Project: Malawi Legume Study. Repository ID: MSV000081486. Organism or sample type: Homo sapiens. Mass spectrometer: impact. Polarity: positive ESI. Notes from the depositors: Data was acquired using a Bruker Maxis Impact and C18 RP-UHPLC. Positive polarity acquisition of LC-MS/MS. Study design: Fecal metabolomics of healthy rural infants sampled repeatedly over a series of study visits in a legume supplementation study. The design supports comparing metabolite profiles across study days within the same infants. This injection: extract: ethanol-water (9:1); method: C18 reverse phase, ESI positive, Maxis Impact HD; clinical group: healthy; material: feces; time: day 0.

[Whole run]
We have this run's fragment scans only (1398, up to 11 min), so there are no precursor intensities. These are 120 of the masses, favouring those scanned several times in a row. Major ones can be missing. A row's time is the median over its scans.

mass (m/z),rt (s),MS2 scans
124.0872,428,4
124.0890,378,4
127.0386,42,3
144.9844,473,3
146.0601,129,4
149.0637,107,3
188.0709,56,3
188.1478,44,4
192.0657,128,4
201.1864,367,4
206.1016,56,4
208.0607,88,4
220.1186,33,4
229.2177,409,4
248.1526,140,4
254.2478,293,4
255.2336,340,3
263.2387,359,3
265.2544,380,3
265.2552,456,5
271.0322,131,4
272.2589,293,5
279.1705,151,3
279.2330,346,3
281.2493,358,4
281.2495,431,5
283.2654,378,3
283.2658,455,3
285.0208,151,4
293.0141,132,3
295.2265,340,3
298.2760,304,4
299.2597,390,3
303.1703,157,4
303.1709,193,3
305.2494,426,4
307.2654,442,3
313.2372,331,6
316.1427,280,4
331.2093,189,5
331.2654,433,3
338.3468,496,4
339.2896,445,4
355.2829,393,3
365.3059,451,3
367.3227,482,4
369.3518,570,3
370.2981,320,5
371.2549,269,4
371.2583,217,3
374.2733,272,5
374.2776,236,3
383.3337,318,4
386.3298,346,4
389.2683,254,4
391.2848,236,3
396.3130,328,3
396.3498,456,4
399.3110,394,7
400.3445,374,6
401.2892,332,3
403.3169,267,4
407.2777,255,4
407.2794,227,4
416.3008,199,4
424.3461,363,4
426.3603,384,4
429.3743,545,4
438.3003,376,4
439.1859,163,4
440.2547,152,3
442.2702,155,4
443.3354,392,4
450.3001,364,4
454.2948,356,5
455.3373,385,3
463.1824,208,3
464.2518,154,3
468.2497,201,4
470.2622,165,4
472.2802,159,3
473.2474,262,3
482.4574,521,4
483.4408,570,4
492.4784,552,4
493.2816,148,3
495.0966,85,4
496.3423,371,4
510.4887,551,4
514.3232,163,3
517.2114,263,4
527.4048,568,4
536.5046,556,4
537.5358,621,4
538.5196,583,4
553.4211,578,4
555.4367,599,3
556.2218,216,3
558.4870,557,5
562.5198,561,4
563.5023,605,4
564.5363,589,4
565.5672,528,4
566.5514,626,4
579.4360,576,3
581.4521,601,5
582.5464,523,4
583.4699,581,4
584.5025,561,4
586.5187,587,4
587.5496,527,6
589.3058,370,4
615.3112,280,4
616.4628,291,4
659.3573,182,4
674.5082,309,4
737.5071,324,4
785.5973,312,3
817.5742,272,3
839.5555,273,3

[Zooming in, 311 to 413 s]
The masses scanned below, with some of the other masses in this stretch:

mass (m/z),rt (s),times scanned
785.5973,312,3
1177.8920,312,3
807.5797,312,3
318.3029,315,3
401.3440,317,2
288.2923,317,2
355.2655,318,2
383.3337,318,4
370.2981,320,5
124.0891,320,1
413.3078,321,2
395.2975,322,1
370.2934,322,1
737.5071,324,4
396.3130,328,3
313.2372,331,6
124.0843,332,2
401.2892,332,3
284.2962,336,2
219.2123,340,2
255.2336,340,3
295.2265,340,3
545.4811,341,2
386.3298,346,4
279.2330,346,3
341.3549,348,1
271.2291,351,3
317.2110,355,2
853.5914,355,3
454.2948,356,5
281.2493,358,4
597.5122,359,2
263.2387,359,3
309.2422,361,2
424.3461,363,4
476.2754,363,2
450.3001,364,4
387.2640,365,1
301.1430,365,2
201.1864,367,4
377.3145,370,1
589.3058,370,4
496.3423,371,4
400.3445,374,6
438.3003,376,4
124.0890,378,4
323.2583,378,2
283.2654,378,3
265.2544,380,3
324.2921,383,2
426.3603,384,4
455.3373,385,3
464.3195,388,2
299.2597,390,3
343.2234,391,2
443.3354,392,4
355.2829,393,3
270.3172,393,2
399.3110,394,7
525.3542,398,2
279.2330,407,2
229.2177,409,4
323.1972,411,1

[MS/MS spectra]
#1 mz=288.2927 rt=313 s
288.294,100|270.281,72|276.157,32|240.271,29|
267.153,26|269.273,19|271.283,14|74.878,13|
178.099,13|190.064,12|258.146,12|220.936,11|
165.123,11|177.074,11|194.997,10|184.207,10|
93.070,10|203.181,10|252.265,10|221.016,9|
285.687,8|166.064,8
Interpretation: Best ion formula, uncertain: C17H38NO2+.

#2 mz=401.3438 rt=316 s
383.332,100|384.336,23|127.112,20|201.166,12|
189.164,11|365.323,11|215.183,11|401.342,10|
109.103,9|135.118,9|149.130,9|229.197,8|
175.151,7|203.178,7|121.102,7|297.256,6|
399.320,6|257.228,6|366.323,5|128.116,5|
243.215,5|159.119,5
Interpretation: Tentatively 24-oxocholesterol (LMST01010133), CC(C)C(=O)CCC(C)C1CCC2C3CC=C4CC(O)CCC4(C)C3CCC12C or a related isomer (C27H44O2, [M+H]+).
Chance of each structure for C27H44O2 [M+H]+: 0.26 24-oxocholesterol (LMST01010133), CC(C)C(=O)CCC(C)C1CCC2C3CC=C4CC(O)CCC4(C)C3CCC12C; 0.74 not listed
Fragment ions: 109.103 = C8H13+; 121.102 = C9H13+; 127.112 = C8H15O+; 135.118 = C10H15+; 159.119 = C12H15+; 175.151 = C13H19+; 189.164 = C14H21+; 201.166 = C15H21+; 203.178 = C15H23+; 229.197 = C17H25+; 257.228 = C19H29+; 297.256 = C22H33+; 365.323 = C27H41+ (2 H2O lost); 383.332 = C27H43O+ (H2O lost); 401.342 = C27H45O2+ (precursor)

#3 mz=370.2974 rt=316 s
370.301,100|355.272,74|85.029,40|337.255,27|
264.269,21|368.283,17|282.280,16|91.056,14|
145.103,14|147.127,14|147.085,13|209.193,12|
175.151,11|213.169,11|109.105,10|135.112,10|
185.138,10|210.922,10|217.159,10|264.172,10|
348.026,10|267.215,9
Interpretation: Best ion formula, uncertain: C21H40NO4+.

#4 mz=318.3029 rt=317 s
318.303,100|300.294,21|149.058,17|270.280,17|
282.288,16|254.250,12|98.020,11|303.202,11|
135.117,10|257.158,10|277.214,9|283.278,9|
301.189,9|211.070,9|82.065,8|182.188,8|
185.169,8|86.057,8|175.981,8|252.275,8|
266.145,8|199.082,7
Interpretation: Best ion formula, uncertain: C18H40NO3+.

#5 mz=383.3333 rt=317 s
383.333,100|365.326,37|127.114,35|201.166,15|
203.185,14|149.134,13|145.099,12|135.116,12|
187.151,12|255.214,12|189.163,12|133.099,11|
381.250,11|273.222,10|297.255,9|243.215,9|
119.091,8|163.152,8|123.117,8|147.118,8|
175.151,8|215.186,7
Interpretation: Ion formula C27H43O+; adduct and structure open. Likely class: Steroids and steroid derivatives.
Fragment ions: 123.117 = C9H15+; 127.114 = C8H15O+; 135.116 = C10H15+; 147.118 = C11H15+; 149.134 = C11H17+; 175.151 = C13H19+; 187.151 = C14H19+; 189.163 = C14H21+; 201.166 = C15H21+; 255.214 = C19H27+; 273.222 = C19H29O+; 297.255 = C22H33+ (C5H10O lost); 383.333 = C27H43O+ (precursor)

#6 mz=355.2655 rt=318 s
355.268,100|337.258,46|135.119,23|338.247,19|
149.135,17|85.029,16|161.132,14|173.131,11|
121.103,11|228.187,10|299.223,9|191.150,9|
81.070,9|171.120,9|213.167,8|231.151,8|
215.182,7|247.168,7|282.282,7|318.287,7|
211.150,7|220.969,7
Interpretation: Low-mass fragments fit 149.135 C11H17+, 135.119 C10H15+, 121.103 C9H13+, 85.029 C4H5O2+. Formula: undetermined. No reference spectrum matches.

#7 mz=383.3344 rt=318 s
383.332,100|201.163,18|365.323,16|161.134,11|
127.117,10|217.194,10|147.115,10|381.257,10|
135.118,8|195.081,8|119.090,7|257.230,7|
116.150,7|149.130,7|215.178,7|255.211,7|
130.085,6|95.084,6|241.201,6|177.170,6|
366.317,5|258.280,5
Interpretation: Neutral losses: H2O to 365.323. Low-mass fragments fit 135.118 C10H15+. Formula: undetermined. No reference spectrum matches.

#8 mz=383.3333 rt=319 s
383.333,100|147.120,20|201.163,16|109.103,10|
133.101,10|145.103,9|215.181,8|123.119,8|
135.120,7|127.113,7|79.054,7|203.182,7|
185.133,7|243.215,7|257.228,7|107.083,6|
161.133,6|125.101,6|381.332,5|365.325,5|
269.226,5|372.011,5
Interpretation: Ion formula C27H43O+; adduct and structure open.
Fragment ions: 79.054 = C6H7+; 109.103 = C8H13+; 123.119 = C9H15+; 127.113 = C8H15O+; 133.101 = C10H13+; 145.103 = C11H13+; 161.133 = C12H17+; 185.133 = C14H17+; 201.163 = C15H21+; 203.182 = C15H23+; 215.181 = C16H23+; 257.228 = C19H29+; 269.226 = C20H29+; 365.325 = C27H41+ (H2O lost); 383.333 = C27H43O+ (precursor)

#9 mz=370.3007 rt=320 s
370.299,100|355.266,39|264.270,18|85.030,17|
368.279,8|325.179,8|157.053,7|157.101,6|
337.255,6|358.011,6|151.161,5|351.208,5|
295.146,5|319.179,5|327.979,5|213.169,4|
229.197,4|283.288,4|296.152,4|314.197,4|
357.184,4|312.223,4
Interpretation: Ion formula C21H40NO4+; adduct and structure open. A better scan would help confirm this.

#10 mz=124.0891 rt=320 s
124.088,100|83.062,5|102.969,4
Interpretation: Best ion formula, uncertain: C6H10N3+. A better scan would help confirm this.
Fragment ions: 83.062 = C4H7N2+ (C2H3N lost); 124.088 = C6H10N3+ (precursor)

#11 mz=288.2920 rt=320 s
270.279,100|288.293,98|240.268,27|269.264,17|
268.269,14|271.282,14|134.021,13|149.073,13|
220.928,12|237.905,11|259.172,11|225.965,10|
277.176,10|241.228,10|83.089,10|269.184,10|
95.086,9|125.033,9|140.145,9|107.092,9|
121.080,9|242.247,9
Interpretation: Best ion formula, uncertain: C17H38NO2+.
Fragment ions: 95.086 = C7H11+; 140.145 = C9H18N+; 240.268 = C16H34N+ (CH4O2 lost); 242.247 = C15H32NO+ (C2H6O lost); 270.279 = C17H36NO+ (H2O lost); 288.293 = C17H38NO2+ (precursor)

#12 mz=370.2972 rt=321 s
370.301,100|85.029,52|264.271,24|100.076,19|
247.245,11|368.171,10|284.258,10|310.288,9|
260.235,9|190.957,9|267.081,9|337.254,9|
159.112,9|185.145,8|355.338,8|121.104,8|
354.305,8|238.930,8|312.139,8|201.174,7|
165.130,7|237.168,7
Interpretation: Best ion formula, uncertain: C21H40NO4+.

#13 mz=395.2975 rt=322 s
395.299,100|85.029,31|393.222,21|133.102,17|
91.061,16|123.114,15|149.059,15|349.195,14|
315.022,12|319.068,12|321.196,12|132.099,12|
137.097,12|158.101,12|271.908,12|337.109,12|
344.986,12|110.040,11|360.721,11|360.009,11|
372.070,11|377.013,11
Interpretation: Best ion formula, uncertain: C27H39O2+. Another ion of the same compound would help confirm this.

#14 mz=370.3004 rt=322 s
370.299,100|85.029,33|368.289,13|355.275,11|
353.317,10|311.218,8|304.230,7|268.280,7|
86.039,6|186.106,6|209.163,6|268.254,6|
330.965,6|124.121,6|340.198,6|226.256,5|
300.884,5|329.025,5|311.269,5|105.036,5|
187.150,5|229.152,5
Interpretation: Best ion formula, uncertain: C21H40NO4+. A better scan would help confirm this.

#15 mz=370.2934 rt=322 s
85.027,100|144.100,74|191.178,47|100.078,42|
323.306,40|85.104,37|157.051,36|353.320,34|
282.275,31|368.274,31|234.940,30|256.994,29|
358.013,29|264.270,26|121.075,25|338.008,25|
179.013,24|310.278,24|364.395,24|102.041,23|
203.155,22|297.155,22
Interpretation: Best ion formula, uncertain: C21H40NO4+. A better scan would help confirm this.

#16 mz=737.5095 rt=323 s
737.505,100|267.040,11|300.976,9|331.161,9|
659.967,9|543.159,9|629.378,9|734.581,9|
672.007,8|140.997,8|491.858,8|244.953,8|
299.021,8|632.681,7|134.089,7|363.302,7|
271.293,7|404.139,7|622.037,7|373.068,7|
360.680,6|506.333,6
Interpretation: Best ion formula, uncertain: C36H74NaO13+. Another ion of the same compound would help confirm this.

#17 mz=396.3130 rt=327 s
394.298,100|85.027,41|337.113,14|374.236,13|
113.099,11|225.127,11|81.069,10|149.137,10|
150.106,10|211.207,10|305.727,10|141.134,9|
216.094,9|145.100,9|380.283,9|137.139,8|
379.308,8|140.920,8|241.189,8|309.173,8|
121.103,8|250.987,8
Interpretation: Ranked ion formulas (unconfirmed): C23H42NO4+ 0.51. Under C23H42NO4+: fragments: 380.283 C22H38NO4+, 211.207 C14H27O+, 121.103 C9H13+, 85.027 C4H5O2+, 81.069 C6H9+. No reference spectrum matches.

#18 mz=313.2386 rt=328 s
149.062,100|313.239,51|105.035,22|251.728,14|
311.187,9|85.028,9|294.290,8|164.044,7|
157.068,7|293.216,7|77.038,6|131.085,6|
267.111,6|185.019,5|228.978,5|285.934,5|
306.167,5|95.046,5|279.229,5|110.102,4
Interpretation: Ion C18H33O4+, likely [M+H]+ of C18H32O4; structure open. A better scan would help confirm this.
Fragment ions: 77.038 = C6H5+; 85.028 = C4H5O2+; 105.035 = C7H5O+; 131.085 = C10H11+; 149.062 = C9H9O2+; 313.239 = C18H33O4+ (precursor)

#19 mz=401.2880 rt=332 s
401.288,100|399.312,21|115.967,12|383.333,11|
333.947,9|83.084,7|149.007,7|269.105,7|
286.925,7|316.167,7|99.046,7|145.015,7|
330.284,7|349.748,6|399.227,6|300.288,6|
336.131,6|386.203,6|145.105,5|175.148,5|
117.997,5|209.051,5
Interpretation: Low-mass fragments fit 99.046 C5H7O2+. Formula: undetermined. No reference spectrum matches.

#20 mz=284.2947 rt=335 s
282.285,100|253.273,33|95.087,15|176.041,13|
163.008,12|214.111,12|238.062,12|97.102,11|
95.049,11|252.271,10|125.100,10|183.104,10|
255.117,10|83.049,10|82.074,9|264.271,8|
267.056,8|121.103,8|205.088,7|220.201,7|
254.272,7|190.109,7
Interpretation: Best ion formula, uncertain: C18H38NO+.

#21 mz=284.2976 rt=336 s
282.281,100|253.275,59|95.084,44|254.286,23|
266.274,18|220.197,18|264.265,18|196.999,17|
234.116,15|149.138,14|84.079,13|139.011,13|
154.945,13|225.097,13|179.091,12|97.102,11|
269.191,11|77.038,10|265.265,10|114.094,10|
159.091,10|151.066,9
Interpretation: Best ion formula, uncertain: C18H38NO+.

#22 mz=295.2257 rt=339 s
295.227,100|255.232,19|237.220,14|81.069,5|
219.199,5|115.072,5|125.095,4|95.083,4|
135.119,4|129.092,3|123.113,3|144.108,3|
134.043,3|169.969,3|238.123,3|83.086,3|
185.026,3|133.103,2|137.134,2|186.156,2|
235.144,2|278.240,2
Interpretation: Best ion formula, uncertain: C18H31O3+. A better scan would help confirm this.
Chance of each structure for C18H30O3 [M+H]+: 0.06 CCC(=CCCC(C)=CC(=O)OC)CCCC1OC1(C)C; 0.04 juvenile hormone I, CCC(=CCCC(C)=CC(=O)OC)CCC1OC1(C)CC; 0.90 not listed
Fragment ions: 81.069 = C6H9+; 83.086 = C6H11+; 129.092 = C7H13O2+; 133.103 = C10H13+; 135.119 = C10H15+; 137.134 = C10H17+; 219.199 = C12H27O3+ (C6H4 lost); 237.220 = C16H29O+ (C2H2O2 lost); 295.227 = C18H31O3+ (precursor)

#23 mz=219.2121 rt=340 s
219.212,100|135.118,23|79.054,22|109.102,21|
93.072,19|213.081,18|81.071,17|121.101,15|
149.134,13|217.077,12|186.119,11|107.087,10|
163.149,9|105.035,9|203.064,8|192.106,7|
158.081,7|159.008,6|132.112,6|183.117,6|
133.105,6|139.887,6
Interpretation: Ion formula C16H27+; adduct and structure open.

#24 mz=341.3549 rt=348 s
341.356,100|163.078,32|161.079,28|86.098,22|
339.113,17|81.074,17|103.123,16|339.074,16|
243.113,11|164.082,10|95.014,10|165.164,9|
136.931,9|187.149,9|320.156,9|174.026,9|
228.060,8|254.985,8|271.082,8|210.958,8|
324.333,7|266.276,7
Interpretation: Ion formula C21H45N2O+; adduct and structure open. A better scan would help confirm this.

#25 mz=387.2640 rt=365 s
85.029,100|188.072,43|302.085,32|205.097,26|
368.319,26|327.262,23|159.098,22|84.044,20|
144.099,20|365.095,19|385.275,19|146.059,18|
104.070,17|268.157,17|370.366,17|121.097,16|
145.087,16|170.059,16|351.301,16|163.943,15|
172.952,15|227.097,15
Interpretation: Ion formula C23H35N2O3+; adduct and structure open. A better scan would help confirm this.

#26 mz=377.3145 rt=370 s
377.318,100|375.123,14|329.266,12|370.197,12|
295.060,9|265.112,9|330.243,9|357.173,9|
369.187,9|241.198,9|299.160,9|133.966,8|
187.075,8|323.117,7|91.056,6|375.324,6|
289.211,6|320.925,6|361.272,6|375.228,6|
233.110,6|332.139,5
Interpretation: Best ion formula, uncertain: C21H42N2NaO2+. Another ion of the same compound would help confirm this.

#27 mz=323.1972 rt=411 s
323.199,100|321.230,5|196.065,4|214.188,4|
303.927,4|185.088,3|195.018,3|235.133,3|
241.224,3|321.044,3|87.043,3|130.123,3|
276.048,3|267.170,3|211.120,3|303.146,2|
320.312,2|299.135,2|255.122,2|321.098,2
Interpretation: Best ion formula, uncertain: C20H28NaO2+. Another ion of the same compound would help confirm this.

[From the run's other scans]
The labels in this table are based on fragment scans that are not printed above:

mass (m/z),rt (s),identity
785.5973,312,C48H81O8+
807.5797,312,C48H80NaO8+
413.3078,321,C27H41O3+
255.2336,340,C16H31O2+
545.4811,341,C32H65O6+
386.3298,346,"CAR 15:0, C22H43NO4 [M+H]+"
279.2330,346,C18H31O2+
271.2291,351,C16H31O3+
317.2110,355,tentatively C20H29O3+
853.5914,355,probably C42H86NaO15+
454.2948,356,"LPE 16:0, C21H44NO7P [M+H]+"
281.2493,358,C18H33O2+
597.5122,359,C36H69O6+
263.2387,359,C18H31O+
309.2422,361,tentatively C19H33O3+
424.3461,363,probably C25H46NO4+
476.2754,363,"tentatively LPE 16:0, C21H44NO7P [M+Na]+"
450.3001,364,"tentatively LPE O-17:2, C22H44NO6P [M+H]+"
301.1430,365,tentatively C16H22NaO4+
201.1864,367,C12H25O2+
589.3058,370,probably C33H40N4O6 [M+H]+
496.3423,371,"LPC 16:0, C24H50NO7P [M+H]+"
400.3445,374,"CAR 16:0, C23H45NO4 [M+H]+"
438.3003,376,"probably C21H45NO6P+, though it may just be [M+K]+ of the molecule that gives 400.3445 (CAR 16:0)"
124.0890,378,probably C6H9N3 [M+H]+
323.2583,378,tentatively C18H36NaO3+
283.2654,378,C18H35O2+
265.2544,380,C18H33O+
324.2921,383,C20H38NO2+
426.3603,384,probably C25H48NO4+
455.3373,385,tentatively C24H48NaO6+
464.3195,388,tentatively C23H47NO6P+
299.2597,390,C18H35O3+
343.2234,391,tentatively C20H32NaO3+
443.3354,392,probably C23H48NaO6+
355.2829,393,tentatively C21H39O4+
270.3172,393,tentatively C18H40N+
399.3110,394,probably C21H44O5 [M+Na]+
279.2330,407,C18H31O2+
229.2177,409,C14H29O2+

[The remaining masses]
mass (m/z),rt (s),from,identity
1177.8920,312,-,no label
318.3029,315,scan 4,tentatively C18H40NO3+
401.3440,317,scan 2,"tentatively 24-oxocholesterol (LMST01010133) or an isomer, C27H44O2 [M+H]+"
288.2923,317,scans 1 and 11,tentatively C17H38NO2+
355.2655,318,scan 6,no label
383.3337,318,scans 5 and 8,C27H43O+
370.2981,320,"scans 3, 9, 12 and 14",tentatively C21H40NO4+
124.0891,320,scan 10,tentatively C6H10N3+
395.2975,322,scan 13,tentatively C27H39O2+
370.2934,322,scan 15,tentatively C21H40NO4+
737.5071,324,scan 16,tentatively C36H74NaO13+
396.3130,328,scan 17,no label
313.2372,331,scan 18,probably C18H32O4 [M+H]+
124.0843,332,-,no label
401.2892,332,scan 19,no label
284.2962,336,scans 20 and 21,tentatively C18H38NO+
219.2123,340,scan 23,probably C16H27+
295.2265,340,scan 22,tentatively C18H31O3+
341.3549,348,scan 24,probably C21H45N2O+
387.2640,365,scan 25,probably C23H35N2O3+
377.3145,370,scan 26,tentatively C21H42N2NaO2+
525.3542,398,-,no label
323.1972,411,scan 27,tentatively C20H28NaO2+